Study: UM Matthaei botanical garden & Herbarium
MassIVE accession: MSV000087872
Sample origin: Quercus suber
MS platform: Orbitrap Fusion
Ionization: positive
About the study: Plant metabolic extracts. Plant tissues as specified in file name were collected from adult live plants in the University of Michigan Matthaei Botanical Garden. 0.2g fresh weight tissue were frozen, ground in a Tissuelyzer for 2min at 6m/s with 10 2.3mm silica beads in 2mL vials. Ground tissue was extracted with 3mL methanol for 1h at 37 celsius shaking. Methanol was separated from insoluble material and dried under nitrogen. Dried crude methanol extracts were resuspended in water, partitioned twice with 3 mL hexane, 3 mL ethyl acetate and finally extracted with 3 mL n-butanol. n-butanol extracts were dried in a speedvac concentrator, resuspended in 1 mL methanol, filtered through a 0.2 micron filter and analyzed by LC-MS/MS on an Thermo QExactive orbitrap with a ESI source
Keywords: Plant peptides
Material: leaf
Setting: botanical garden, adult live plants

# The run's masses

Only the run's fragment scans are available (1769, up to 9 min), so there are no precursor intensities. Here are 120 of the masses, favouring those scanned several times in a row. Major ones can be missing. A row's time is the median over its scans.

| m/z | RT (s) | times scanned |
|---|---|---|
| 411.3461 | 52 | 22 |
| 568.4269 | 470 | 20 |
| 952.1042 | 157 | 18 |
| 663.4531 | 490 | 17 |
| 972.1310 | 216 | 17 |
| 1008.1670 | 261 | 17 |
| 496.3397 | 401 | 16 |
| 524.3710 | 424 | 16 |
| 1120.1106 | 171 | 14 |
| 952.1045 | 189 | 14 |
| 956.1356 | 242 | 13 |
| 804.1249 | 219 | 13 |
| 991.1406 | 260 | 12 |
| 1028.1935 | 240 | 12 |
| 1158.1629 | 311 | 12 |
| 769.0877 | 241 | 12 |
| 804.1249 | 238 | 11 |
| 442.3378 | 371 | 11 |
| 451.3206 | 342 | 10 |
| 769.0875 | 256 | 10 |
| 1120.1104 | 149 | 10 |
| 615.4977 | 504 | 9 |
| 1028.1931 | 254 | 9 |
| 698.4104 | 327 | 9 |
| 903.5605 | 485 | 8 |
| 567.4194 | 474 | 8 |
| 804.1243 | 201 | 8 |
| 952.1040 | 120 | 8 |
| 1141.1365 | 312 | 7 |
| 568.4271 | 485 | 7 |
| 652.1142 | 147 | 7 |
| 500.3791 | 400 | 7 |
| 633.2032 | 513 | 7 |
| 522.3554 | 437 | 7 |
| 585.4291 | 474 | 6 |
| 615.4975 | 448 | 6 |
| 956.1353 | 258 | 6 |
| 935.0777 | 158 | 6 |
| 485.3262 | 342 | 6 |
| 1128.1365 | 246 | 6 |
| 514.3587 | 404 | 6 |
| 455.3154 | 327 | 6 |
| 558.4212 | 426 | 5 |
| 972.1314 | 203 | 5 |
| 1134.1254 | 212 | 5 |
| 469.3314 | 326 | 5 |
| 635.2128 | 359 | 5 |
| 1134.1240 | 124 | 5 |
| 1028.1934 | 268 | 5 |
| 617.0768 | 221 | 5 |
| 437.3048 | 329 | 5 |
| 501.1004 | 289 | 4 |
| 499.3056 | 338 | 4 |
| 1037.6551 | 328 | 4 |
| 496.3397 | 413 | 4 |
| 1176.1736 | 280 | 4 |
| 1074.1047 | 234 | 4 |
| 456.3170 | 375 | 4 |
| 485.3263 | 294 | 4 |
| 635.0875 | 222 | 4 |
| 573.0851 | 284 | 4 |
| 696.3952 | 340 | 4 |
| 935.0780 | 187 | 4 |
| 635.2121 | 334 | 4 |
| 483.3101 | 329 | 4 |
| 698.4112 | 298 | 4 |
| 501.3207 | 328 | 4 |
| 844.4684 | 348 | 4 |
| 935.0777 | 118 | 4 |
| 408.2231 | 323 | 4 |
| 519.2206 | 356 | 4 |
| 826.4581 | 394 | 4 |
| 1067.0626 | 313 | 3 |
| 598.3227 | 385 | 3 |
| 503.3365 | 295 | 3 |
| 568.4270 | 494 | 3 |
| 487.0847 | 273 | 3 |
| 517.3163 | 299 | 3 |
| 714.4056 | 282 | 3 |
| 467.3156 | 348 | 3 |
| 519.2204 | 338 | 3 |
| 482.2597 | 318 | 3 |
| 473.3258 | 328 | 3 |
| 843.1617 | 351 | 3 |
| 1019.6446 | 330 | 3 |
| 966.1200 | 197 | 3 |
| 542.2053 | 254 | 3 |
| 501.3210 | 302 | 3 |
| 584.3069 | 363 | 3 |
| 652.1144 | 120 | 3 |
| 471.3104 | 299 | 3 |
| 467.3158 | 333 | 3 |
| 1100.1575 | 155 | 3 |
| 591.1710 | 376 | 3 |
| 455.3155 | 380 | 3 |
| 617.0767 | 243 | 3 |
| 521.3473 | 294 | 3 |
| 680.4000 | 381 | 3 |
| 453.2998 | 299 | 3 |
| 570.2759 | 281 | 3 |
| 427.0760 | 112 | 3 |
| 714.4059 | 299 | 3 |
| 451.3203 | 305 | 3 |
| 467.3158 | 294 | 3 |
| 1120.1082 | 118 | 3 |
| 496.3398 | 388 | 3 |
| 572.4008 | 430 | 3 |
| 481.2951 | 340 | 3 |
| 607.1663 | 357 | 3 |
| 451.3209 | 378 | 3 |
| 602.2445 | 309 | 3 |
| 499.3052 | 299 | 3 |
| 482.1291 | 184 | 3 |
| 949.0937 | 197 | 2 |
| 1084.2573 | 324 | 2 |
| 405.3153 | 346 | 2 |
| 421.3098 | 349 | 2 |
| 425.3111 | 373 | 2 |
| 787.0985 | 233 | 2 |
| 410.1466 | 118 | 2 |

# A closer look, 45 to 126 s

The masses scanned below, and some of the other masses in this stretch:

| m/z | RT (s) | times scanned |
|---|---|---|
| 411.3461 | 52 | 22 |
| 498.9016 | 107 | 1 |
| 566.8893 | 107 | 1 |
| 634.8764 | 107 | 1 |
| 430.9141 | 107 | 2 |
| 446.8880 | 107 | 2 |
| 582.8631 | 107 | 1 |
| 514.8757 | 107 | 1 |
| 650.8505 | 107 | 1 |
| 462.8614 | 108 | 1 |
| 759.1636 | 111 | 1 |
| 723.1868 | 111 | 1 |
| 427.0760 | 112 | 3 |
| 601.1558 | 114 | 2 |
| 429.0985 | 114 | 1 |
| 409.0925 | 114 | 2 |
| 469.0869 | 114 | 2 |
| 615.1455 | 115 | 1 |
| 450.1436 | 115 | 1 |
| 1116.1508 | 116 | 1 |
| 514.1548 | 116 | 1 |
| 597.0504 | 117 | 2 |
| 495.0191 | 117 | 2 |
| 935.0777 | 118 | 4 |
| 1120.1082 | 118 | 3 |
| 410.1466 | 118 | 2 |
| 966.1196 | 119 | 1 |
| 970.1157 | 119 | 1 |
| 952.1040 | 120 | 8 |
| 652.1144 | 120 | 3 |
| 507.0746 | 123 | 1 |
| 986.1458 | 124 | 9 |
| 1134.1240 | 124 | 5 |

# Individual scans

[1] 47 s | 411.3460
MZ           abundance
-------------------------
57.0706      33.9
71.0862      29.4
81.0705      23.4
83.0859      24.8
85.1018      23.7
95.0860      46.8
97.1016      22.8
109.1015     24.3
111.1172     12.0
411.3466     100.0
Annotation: Tentative composition C25H47O4+.
Annotated peaks:
  411.3466: C25H47O4+ precursor
  111.1172: C8H15+
  109.1015: C8H13+
  97.1016: C7H13+
  95.0860: C7H11+
  85.1018: C6H13+
  83.0859: C6H11+
  81.0705: C6H9+
  71.0862: C5H11+
  57.0706: C4H9+

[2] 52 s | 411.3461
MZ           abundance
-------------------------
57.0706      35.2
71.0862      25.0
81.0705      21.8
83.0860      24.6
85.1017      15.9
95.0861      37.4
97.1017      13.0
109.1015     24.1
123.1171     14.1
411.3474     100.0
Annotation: Tentative composition C25H47O4+.
Annotated peaks:
  411.3474: C25H47O4+ precursor
  123.1171: C9H15+
  109.1015: C8H13+
  97.1017: C7H13+
  95.0861: C7H11+
  85.1017: C6H13+
  83.0860: C6H11+
  81.0705: C6H9+
  71.0862: C5H11+
  57.0706: C4H9+

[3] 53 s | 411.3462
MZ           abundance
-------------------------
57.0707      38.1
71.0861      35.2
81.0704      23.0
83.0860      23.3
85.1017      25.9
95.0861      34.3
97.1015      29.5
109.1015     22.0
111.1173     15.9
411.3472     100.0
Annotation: Tentative composition C25H47O4+.
Annotated peaks:
  411.3472: C25H47O4+ precursor
  111.1173: C8H15+
  109.1015: C8H13+
  97.1015: C7H13+
  95.0861: C7H11+
  85.1017: C6H13+
  83.0860: C6H11+
  81.0704: C6H9+
  71.0861: C5H11+
  57.0707: C4H9+

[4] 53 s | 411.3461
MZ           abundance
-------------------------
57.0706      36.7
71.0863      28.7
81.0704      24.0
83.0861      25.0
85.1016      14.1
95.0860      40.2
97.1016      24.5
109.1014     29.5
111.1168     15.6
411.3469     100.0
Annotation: Tentative composition C25H47O4+.
Annotated peaks:
  411.3469: C25H47O4+ precursor
  111.1168: C8H15+
  109.1014: C8H13+
  97.1016: C7H13+
  95.0860: C7H11+
  85.1016: C6H13+
  83.0861: C6H11+
  81.0704: C6H9+
  71.0863: C5H11+
  57.0706: C4H9+

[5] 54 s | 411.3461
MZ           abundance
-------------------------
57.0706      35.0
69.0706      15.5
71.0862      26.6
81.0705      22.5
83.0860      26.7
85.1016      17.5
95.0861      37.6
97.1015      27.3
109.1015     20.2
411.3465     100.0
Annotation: Tentative composition C25H47O4+.
Annotated peaks:
  411.3465: C25H47O4+ precursor
  109.1015: C8H13+
  97.1015: C7H13+
  95.0861: C7H11+
  85.1016: C6H13+
  83.0860: C6H11+
  81.0705: C6H9+
  71.0862: C5H11+
  69.0706: C5H9+
  57.0706: C4H9+

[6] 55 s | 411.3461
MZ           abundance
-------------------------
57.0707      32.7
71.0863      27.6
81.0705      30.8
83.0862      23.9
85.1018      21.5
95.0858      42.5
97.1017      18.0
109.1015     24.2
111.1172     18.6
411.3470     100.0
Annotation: Ion C25H47O4+, likely [M+H-H2O]+ of C25H48O5; structure open. Estimated probability 0.81. Likely class: Glycerolipids.
Annotated peaks:
  411.3470: C25H47O4+ precursor
  111.1172: C8H15+
  109.1015: C8H13+
  97.1017: C7H13+
  95.0858: C7H11+
  85.1018: C6H13+
  83.0862: C6H11+
  81.0705: C6H9+
  71.0863: C5H11+
  57.0707: C4H9+

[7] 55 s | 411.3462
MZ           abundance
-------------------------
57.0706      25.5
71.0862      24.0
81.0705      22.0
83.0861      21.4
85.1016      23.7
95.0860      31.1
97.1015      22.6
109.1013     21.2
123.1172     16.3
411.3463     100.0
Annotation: Tentative composition C25H47O4+.
Annotated peaks:
  411.3463: C25H47O4+ precursor
  123.1172: C9H15+
  109.1013: C8H13+
  97.1015: C7H13+
  95.0860: C7H11+
  85.1016: C6H13+
  83.0861: C6H11+
  81.0705: C6H9+
  71.0862: C5H11+
  57.0706: C4H9+

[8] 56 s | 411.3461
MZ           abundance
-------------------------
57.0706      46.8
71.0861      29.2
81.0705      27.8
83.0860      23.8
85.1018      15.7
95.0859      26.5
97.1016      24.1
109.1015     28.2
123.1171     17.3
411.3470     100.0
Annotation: Tentative composition C25H47O4+.
Annotated peaks:
  411.3470: C25H47O4+ precursor
  123.1171: C9H15+
  109.1015: C8H13+
  97.1016: C7H13+
  95.0859: C7H11+
  85.1018: C6H13+
  83.0860: C6H11+
  81.0705: C6H9+
  71.0861: C5H11+
  57.0706: C4H9+

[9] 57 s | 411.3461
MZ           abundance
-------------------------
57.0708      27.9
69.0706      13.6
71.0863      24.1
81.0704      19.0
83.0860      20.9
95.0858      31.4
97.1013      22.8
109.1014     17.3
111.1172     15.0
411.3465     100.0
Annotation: Tentative composition C25H47O4+.
Annotated peaks:
  411.3465: C25H47O4+ precursor
  111.1172: C8H15+
  109.1014: C8H13+
  97.1013: C7H13+
  95.0858: C7H11+
  83.0860: C6H11+
  81.0704: C6H9+
  71.0863: C5H11+
  69.0706: C5H9+
  57.0708: C4H9+

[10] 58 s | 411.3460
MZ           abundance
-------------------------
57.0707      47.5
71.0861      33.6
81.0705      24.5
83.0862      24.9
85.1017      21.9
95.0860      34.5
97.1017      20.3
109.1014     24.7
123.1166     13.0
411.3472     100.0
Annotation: Tentative composition C25H47O4+.
Annotated peaks:
  411.3472: C25H47O4+ precursor
  123.1166: C9H15+
  109.1014: C8H13+
  97.1017: C7H13+
  95.0860: C7H11+
  85.1017: C6H13+
  83.0862: C6H11+
  81.0705: C6H9+
  71.0861: C5H11+
  57.0707: C4H9+

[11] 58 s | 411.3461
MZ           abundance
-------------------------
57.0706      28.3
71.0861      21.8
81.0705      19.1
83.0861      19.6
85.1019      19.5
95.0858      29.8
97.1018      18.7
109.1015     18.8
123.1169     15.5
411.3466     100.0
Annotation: Tentative composition C25H47O4+.
Annotated peaks:
  411.3466: C25H47O4+ precursor
  123.1169: C9H15+
  109.1015: C8H13+
  97.1018: C7H13+
  95.0858: C7H11+
  85.1019: C6H13+
  83.0861: C6H11+
  81.0705: C6H9+
  71.0861: C5H11+
  57.0706: C4H9+

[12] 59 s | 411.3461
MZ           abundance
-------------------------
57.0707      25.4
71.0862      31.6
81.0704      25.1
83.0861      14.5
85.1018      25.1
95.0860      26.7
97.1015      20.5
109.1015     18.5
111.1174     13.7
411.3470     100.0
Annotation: Ion C25H47O4+, likely [M+H-H2O]+ of C25H48O5; structure open. Estimated probability 0.79. Likely class: Glycerolipids.
Annotated peaks:
  411.3470: C25H47O4+ precursor
  111.1174: C8H15+
  109.1015: C8H13+
  97.1015: C7H13+
  95.0860: C7H11+
  85.1018: C6H13+
  83.0861: C6H11+
  81.0704: C6H9+
  71.0862: C5H11+
  57.0707: C4H9+

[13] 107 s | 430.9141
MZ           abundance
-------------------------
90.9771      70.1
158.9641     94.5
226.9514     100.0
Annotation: Reads as salt cluster ion. Estimated probability 0.80.

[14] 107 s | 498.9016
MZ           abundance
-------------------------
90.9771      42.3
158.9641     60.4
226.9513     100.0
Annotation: Reads as salt cluster ion. Estimated probability 0.96.

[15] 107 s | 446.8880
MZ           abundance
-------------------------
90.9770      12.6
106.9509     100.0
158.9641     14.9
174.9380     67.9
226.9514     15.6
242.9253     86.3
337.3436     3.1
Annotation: Reads as inorganic or metal-containing ion. Estimated probability 0.80.

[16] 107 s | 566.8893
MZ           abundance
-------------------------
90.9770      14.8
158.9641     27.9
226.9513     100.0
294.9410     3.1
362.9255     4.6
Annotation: Reads as salt cluster ion. Estimated probability 0.80.

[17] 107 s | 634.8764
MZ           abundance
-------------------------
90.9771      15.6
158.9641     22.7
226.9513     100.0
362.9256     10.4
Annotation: Reads as salt cluster ion. Estimated probability 0.80.

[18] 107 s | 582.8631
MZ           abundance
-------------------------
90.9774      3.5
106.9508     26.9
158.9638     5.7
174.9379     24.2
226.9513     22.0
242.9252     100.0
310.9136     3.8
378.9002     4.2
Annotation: Reads as inorganic or metal-containing ion. Estimated probability 0.80.

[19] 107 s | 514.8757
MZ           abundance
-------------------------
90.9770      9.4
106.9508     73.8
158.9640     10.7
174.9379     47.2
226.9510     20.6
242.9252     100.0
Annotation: Reads as inorganic or metal-containing ion. Estimated probability 0.80.

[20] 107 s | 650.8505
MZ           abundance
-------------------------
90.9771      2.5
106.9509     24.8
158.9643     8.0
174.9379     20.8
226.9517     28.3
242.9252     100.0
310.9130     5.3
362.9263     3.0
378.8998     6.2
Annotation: Reads as inorganic or metal-containing ion. Estimated probability 0.80.

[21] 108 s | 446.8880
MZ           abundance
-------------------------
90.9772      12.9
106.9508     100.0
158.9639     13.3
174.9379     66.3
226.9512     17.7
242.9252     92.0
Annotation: Reads as inorganic or metal-containing ion. Estimated probability 0.80.

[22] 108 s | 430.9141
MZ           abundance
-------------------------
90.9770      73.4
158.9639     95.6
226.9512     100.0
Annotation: Reads as salt cluster ion. Estimated probability 0.80.

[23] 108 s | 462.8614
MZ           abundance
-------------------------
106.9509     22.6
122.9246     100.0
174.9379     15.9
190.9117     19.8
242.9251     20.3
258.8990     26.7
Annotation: Reads as inorganic or metal-containing ion. Estimated probability 0.80.

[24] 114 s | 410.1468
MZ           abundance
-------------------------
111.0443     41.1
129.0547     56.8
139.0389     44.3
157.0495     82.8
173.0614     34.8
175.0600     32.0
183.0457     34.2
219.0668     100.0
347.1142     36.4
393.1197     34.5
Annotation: Neutral losses: NH3 to 393.1197. By mass alone: 157.0495 C7H9O4+, 139.0389 C7H7O3+, 129.0547 C6H9O3+, 111.0443 C6H7O2+.

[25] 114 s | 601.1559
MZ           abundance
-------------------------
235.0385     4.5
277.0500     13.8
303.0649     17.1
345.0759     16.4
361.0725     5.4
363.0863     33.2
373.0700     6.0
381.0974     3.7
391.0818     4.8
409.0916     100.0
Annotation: Neutral losses: C12H20O10 to 277.0500. Tentative formulas, best first: C30H25N4O10+ 0.13.

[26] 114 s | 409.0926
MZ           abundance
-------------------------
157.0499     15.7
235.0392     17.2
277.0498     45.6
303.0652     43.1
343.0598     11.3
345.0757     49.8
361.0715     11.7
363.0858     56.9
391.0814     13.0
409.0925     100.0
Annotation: Tentative composition C22H17O8+. Possibly formed in the source. Estimated probability 0.55.
Annotated peaks:
  409.0925: C22H17O8+ precursor
  391.0814: C22H15O7+ (loss of H2O)
  363.0858: C21H15O6+ (loss of CH2O2)
  361.0715: C21H13O6+ (loss of CH4O2)
  345.0757: C21H13O5+ (loss of CH2O2 + H2O)
  343.0598: C21H11O5+
  303.0652: C19H11O4+
  277.0498: C17H9O4+
  157.0499: C7H9O4+

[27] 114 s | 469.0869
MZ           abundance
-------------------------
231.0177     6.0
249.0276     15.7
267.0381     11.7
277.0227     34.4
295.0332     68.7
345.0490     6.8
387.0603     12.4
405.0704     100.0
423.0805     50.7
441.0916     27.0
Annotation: Neutral losses: CO to 441.0916, CH2O2 + H2O to 405.0704.

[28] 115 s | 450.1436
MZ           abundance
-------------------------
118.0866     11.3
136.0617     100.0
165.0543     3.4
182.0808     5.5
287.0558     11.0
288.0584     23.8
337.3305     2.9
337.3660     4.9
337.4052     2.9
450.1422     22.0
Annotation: By mass alone: 136.0617 C5H6N5+, 118.0866 C5H12NO2+. Tentative formulas, best first: C19H24N5O6S+ 0.27; C22H21ClN7O2+ 0.10.

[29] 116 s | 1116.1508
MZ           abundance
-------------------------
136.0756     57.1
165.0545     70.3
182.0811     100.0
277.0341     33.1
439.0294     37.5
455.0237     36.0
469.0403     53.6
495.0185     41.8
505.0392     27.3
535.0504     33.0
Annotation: By mass alone: 136.0756 C8H10NO+.

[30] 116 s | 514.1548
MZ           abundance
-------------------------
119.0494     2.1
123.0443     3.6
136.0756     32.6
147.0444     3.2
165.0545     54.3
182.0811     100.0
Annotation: Tentative formulas, best first: C22H28NO13+ 0.86. Top candidate: [M+NH4]+ of C22H24O13. Under C22H28NO13+: assigned ions: 182.0811 C9H12NO3+, 165.0545 C9H9O3+.

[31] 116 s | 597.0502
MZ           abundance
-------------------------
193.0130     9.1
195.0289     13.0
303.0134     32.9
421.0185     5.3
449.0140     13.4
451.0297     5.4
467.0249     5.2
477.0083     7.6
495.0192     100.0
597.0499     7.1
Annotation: Composition C27H17O16+; not identified further. Estimated probability 0.99. Likely class: Tannins.
Annotated peaks:
  597.0499: C27H17O16+ precursor
  195.0289: C9H7O5+
  193.0130: C9H5O5+

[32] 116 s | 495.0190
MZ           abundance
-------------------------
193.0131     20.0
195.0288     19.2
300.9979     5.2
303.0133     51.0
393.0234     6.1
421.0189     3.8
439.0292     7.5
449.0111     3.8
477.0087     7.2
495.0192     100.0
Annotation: Ion C23H11O13+, likely [M+H]+ of C23H10O13; structure open.

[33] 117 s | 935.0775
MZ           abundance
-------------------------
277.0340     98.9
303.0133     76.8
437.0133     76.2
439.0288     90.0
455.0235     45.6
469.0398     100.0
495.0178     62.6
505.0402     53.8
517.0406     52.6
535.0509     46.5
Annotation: Ion C41H27O26+, likely [M+H]+ of C41H26O26; structure open. Estimated probability 0.98.
Structure candidates for C41H26O26 [M+H]+, most likely first:
  Castalagin, O=C1OCC2OC(=O)c3cc(O)c(O)c(O)c3-c3c(O)c(O)c(O)c4c3C(=O)OC(C2OC(=O)c2cc(O)c(O)c(O)c2-c2c1cc(O)c(O)c2O)C1OC(=O)c2c-4c(O)c(O)c(O)c2C1O (48%)
  O=C1OCC2OC(=O)c3cc(O)c(O)c(O)c3-c3c(O)c(O)c(O)c4c3C(=O)OC(C2OC(=O)c2cc(O)c(O)c(O)c2-c2cc1c(O)c(O)c2O)C1OC(=O)c2c-4c(O)c(O)c(O)c2C1O (6%)
  O=C1OC2C(COC(=O)c3cc(O)c(O)c(O)c3-c3cc1c(O)c(O)c3O)OC(=O)c1cc(O)c(O)c(O)c1-c1c(O)c(O)c(O)c3c1C(=O)OC2C1OC(=O)c2c-3c(O)c(O)c(O)c2C1O (4%)
  something else (42%)
Annotated peaks:
  535.0509: C26H15O13+
  505.0402: C25H13O12+
  469.0398: C22H13O12+
  455.0235: C21H11O12+
  439.0288: C21H11O11+
  277.0340: C13H9O7+

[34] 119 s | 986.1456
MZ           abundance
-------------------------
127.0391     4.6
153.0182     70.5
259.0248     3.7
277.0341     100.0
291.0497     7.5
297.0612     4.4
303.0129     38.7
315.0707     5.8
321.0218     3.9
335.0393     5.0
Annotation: Ion C42H36NO27+, likely [M+NH4]+ of C42H32O27; structure open. Estimated probability 0.93. Likely class: Tannins.
Structure candidates for C42H32O27 [M+NH4]+, most likely first:
  COC(=O)c1cc(O)c(O)c(O)c1Oc1cc(C(=O)OC2OC3COC(=O)c4cc(O)c(O)c(O)c4-c4c(cc(O)c(O)c4O)C(=O)OC3C(OC(=O)c3cc(O)c(O)c(O)c3)C2O)cc(O)c1O (in silico) (9%)
  COC(=O)CC1C(=O)OC2C3COC(=O)c4cc(O)c(O)c(O)c4-c4c(cc(O)c(O)c4O)C(=O)OC2C(OC(=O)c2cc(O)c(O)c4c2C1C(O)C(=O)O4)C(OC(=O)c1cc(O)c(O)c(O)c1)O3 (5%)
  COC1OC2COC(=O)c3cc(O)c(O)c(O)c3-c3c(cc(O)c(O)c3O)C(=O)OC2C(OC(=O)c2cc(O)c(O)c(O)c2)C1OC(=O)c1cc(O)c(O)c(O)c1Oc1cc(C(=O)O)cc(O)c1O (4%)
  something else (82%)
Annotated peaks:
  335.0393: C15H11O9+
  315.0707: C13H15O9+
  297.0612: C13H13O8+
  291.0497: C14H11O7+
  277.0341: C13H9O7+
  153.0182: C7H5O4+
  127.0391: C6H7O3+

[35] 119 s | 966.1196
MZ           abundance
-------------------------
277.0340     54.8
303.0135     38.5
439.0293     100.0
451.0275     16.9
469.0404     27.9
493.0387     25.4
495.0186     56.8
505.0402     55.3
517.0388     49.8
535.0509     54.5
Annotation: Tentatively O=C1OCC2OC(=O)c3cc(O)c(O)c(O)c3-c3c(O)c(O)c(O)c4c3C(=O)OC(C3CC(O)c5c(O)c(O)c(O)c-4c5C(=O)O3)C2OC(=O)c2cc(O)c(O)c(O)c2-c2c1cc(O)c(O)c2O or a related isomer (C42H28O26, [M+NH4]+). Estimated probability 0.50. Likely class: Tannins.
Annotated peaks:
  535.0509: C26H15O13+
  505.0402: C25H13O12+
  469.0404: C22H13O12+
  439.0293: C21H11O11+
  277.0340: C13H9O7+

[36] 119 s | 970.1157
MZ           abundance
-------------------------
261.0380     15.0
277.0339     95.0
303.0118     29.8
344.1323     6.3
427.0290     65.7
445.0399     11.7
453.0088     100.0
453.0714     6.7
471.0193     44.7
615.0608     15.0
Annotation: Tentatively O=C(O)c1cc(O)c(O)c(O)c1Oc1cc2c(c(O)c1O)-c1c(cc(O)c(O)c1O)C(=O)OC1C(COC2=O)OC(O)C2OC(=O)c3cc(O)c(O)c(O)c3-c3c(cc(O)c(O)c3O)C(=O)OC21 or a related isomer (C41H28O27, [M+NH4]+). Estimated probability 0.53. Likely class: Tannins.
Annotated peaks:
  615.0608: C27H19O17+
  471.0193: C21H11O13+
  445.0399: C20H13O12+
  427.0290: C20H11O11+
  277.0339: C13H9O7+

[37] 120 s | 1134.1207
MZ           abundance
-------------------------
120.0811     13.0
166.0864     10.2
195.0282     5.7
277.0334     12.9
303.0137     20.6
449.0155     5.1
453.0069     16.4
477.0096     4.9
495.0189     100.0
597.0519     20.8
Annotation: By mass alone: 166.0864 C9H12NO2+, 120.0811 C8H10N+.

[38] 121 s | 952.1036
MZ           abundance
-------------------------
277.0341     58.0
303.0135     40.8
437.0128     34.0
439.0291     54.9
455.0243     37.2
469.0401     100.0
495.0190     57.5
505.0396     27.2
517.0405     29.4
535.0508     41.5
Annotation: Appears at about the same time as scan 33, and the two masses fit one molecule, C41H26O26, as [M+H]+ there and [M+NH4]+ here. Tentatively Castalagin, O=C1OCC2OC(=O)c3cc(O)c(O)c(O)c3-c3c(O)c(O)c(O)c4c3C(=O)OC(C2OC(=O)c2cc(O)c(O)c(O)c2-c2c1cc(O)c(O)c2O)C1OC(=O)c2c-4c(O)c(O)c(O)c2C1O or a related isomer (C41H26O26, [M+NH4]+). Estimated probability 0.52. Likely class: Tannins.
Structure candidates for C41H26O26 [M+NH4]+, most likely first:
  Castalagin, O=C1OCC2OC(=O)c3cc(O)c(O)c(O)c3-c3c(O)c(O)c(O)c4c3C(=O)OC(C2OC(=O)c2cc(O)c(O)c(O)c2-c2c1cc(O)c(O)c2O)C1OC(=O)c2c-4c(O)c(O)c(O)c2C1O (38%)
  O=C1OCC2OC(=O)c3cc(O)c(O)c(O)c3-c3c(O)c(O)c(O)c4c3C(=O)OC(C2OC(=O)c2cc(O)c(O)c(O)c2-c2cc1c(O)c(O)c2O)C1OC(=O)c2c-4c(O)c(O)c(O)c2C1O (4%)
  O=C1OC2C(COC(=O)c3cc(O)c(O)c(O)c3-c3cc1c(O)c(O)c3O)OC(=O)c1cc(O)c(O)c(O)c1-c1c(O)c(O)c(O)c3c1C(=O)OC2C1OC(=O)c2c-3c(O)c(O)c(O)c2C1O (4%)
  something else (54%)
Annotated peaks:
  535.0508: C26H15O13+
  505.0396: C25H13O12+
  469.0401: C22H13O12+
  455.0243: C21H11O12+
  439.0291: C21H11O11+
  277.0341: C13H9O7+

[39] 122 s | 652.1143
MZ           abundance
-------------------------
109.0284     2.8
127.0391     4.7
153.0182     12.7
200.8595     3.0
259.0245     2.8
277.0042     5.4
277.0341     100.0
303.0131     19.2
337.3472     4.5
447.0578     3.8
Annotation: [M+NH4]+ of C27H22O18. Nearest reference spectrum Corilagin, O=C(OC1OC2COC(=O)c3cc(O)c(O)c(O)c3-c3c(cc(O)c(O)c3O)C(=O)OC(C2O)C1O)c1cc(O)c(O)c(O)c1; the fit is partial, so an isomer is as likely.
Annotated peaks:
  277.0341: C13H9O7+
  259.0245: C13H7O6+
  153.0182: C7H5O4+
  127.0391: C6H7O3+
  109.0284: C6H5O2+

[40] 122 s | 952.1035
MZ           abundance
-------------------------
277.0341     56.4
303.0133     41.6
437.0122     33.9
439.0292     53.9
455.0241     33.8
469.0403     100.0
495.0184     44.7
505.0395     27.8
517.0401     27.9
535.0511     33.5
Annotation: Comes out with scan 33, and together they fit one molecule, C41H26O26, as [M+H]+ there and [M+NH4]+ here. Tentatively Castalagin, O=C1OCC2OC(=O)c3cc(O)c(O)c(O)c3-c3c(O)c(O)c(O)c4c3C(=O)OC(C2OC(=O)c2cc(O)c(O)c(O)c2-c2c1cc(O)c(O)c2O)C1OC(=O)c2c-4c(O)c(O)c(O)c2C1O or a related isomer (C41H26O26, [M+NH4]+). Estimated probability 0.52. Likely class: Tannins.
Structure candidates for C41H26O26 [M+NH4]+, most likely first:
  Castalagin, O=C1OCC2OC(=O)c3cc(O)c(O)c(O)c3-c3c(O)c(O)c(O)c4c3C(=O)OC(C2OC(=O)c2cc(O)c(O)c(O)c2-c2c1cc(O)c(O)c2O)C1OC(=O)c2c-4c(O)c(O)c(O)c2C1O (38%)
  O=C1OCC2OC(=O)c3cc(O)c(O)c(O)c3-c3c(O)c(O)c(O)c4c3C(=O)OC(C2OC(=O)c2cc(O)c(O)c(O)c2-c2cc1c(O)c(O)c2O)C1OC(=O)c2c-4c(O)c(O)c(O)c2C1O (4%)
  O=C1OC2C(COC(=O)c3cc(O)c(O)c(O)c3-c3cc1c(O)c(O)c3O)OC(=O)c1cc(O)c(O)c(O)c1-c1c(O)c(O)c(O)c3c1C(=O)OC2C1OC(=O)c2c-3c(O)c(O)c(O)c2C1O (4%)
  something else (54%)
Annotated peaks:
  535.0511: C26H15O13+
  469.0403: C22H13O12+
  455.0241: C21H11O12+
  439.0292: C21H11O11+
  277.0341: C13H9O7+

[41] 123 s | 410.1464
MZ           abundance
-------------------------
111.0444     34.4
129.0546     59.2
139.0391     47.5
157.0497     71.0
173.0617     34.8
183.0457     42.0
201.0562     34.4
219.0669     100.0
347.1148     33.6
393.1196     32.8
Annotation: Neutral losses: NH3 to 393.1196. By mass alone: 157.0497 C7H9O4+, 139.0391 C7H7O3+, 129.0546 C6H9O3+, 111.0444 C6H7O2+.

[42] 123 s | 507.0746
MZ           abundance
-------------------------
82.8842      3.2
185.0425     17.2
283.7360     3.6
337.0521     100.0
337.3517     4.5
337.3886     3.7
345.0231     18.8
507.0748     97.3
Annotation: Ion C20H20NaO14+, likely [M+Na]+ of C20H20O14; structure open.

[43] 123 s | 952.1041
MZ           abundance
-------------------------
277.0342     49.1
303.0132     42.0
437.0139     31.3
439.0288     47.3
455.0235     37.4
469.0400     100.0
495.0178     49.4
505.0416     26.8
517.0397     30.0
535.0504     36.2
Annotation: Elutes with scan 33, and together they fit one molecule, C41H26O26, as [M+H]+ there and [M+NH4]+ here. Tentatively Castalagin, O=C1OCC2OC(=O)c3cc(O)c(O)c(O)c3-c3c(O)c(O)c(O)c4c3C(=O)OC(C2OC(=O)c2cc(O)c(O)c(O)c2-c2c1cc(O)c(O)c2O)C1OC(=O)c2c-4c(O)c(O)c(O)c2C1O or a related isomer (C41H26O26, [M+NH4]+). Estimated probability 0.52. Likely class: Tannins.
Structure candidates for C41H26O26 [M+NH4]+, most likely first:
  Castalagin, O=C1OCC2OC(=O)c3cc(O)c(O)c(O)c3-c3c(O)c(O)c(O)c4c3C(=O)OC(C2OC(=O)c2cc(O)c(O)c(O)c2-c2c1cc(O)c(O)c2O)C1OC(=O)c2c-4c(O)c(O)c(O)c2C1O (38%)
  O=C1OCC2OC(=O)c3cc(O)c(O)c(O)c3-c3c(O)c(O)c(O)c4c3C(=O)OC(C2OC(=O)c2cc(O)c(O)c(O)c2-c2cc1c(O)c(O)c2O)C1OC(=O)c2c-4c(O)c(O)c(O)c2C1O (4%)
  O=C1OC2C(COC(=O)c3cc(O)c(O)c(O)c3-c3cc1c(O)c(O)c3O)OC(=O)c1cc(O)c(O)c(O)c1-c1c(O)c(O)c(O)c3c1C(=O)OC2C1OC(=O)c2c-3c(O)c(O)c(O)c2C1O (4%)
  something else (54%)
Annotated peaks:
  535.0504: C26H15O13+
  505.0416: C25H13O12+
  469.0400: C22H13O12+
  455.0235: C21H11O12+
  439.0288: C21H11O11+
  277.0342: C13H9O7+

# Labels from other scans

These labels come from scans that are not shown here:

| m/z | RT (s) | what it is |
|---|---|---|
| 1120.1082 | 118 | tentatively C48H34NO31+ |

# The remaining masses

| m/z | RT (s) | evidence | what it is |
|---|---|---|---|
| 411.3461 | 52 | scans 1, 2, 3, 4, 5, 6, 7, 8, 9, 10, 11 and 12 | probably C25H48O5 [M+H-H2O]+ |
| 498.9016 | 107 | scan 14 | probably a salt cluster ion |
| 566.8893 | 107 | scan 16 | probably a salt cluster ion |
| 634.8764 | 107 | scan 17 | probably a salt cluster ion |
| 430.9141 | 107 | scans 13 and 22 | probably a salt cluster ion |
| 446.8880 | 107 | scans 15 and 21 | probably an inorganic or metal-containing ion |
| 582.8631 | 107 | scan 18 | probably an inorganic or metal-containing ion |
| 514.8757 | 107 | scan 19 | probably an inorganic or metal-containing ion |
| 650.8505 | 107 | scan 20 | probably an inorganic or metal-containing ion |
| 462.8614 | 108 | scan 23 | probably an inorganic or metal-containing ion |
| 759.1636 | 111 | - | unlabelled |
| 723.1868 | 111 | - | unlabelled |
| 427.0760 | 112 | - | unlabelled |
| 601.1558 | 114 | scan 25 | unlabelled |
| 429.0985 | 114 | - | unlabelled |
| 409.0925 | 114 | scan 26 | tentatively C22H17O8+ |
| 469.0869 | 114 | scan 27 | unlabelled |
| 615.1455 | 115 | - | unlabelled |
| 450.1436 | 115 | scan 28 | unlabelled |
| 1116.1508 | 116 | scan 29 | unlabelled |
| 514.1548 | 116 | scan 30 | unlabelled |
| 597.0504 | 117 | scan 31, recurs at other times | C27H17O16+ (perhaps background, or a peak's tail) |
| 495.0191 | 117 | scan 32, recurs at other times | probably C23H10O13 [M+H]+ (perhaps background, or a peak's tail) |
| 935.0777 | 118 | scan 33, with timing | probably [M+H]+ of the molecule that gives 952.1040 (tentatively Castalagin or an isomer) |
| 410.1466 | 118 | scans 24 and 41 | unlabelled |
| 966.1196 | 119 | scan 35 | tentatively O=C1OCC2OC(=O)c3cc(O)c(O)c(O)c3-c3c(O)c(O)c(O)c4c3C(=O)OC(C3CC(O)c5c(O)c(O)c(O)c-4c5C(=O)O3)C2OC(=O)c2cc(O)c(O)c(O)c2-c2c1cc(O)c(O)c2O or an isomer, C42H28O26 [M+NH4]+ |
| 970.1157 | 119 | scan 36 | tentatively O=C(O)c1cc(O)c(O)c(O)c1Oc1cc2c(c(O)c1O)-c1c(cc(O)c(O)c1O)C(=O)OC1C(COC2=O)OC(O)C2OC(=O)c3cc(O)c(O)c(O)c3-c3c(cc(O)c(O)c3O)C(=O)OC21 or an isomer, C41H28O27 [M+NH4]+ |
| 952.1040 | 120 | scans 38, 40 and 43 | tentatively Castalagin or an isomer, C41H26O26 [M+NH4]+ |
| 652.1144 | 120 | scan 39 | tentatively Corilagin or an isomer, C27H22O18 [M+NH4]+ |
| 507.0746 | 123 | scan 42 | probably C20H20O14 [M+Na]+ |
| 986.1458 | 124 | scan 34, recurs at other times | probably C42H32O27 [M+NH4]+ (perhaps background, or a peak's tail) |
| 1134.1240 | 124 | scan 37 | unlabelled |

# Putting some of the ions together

- At 120 s, 2 masses probably come from one molecule, tentatively Castalagin or an isomer (C41H26O26): 952.1040 [M+NH4]+ and 935.0777 [M+H]+.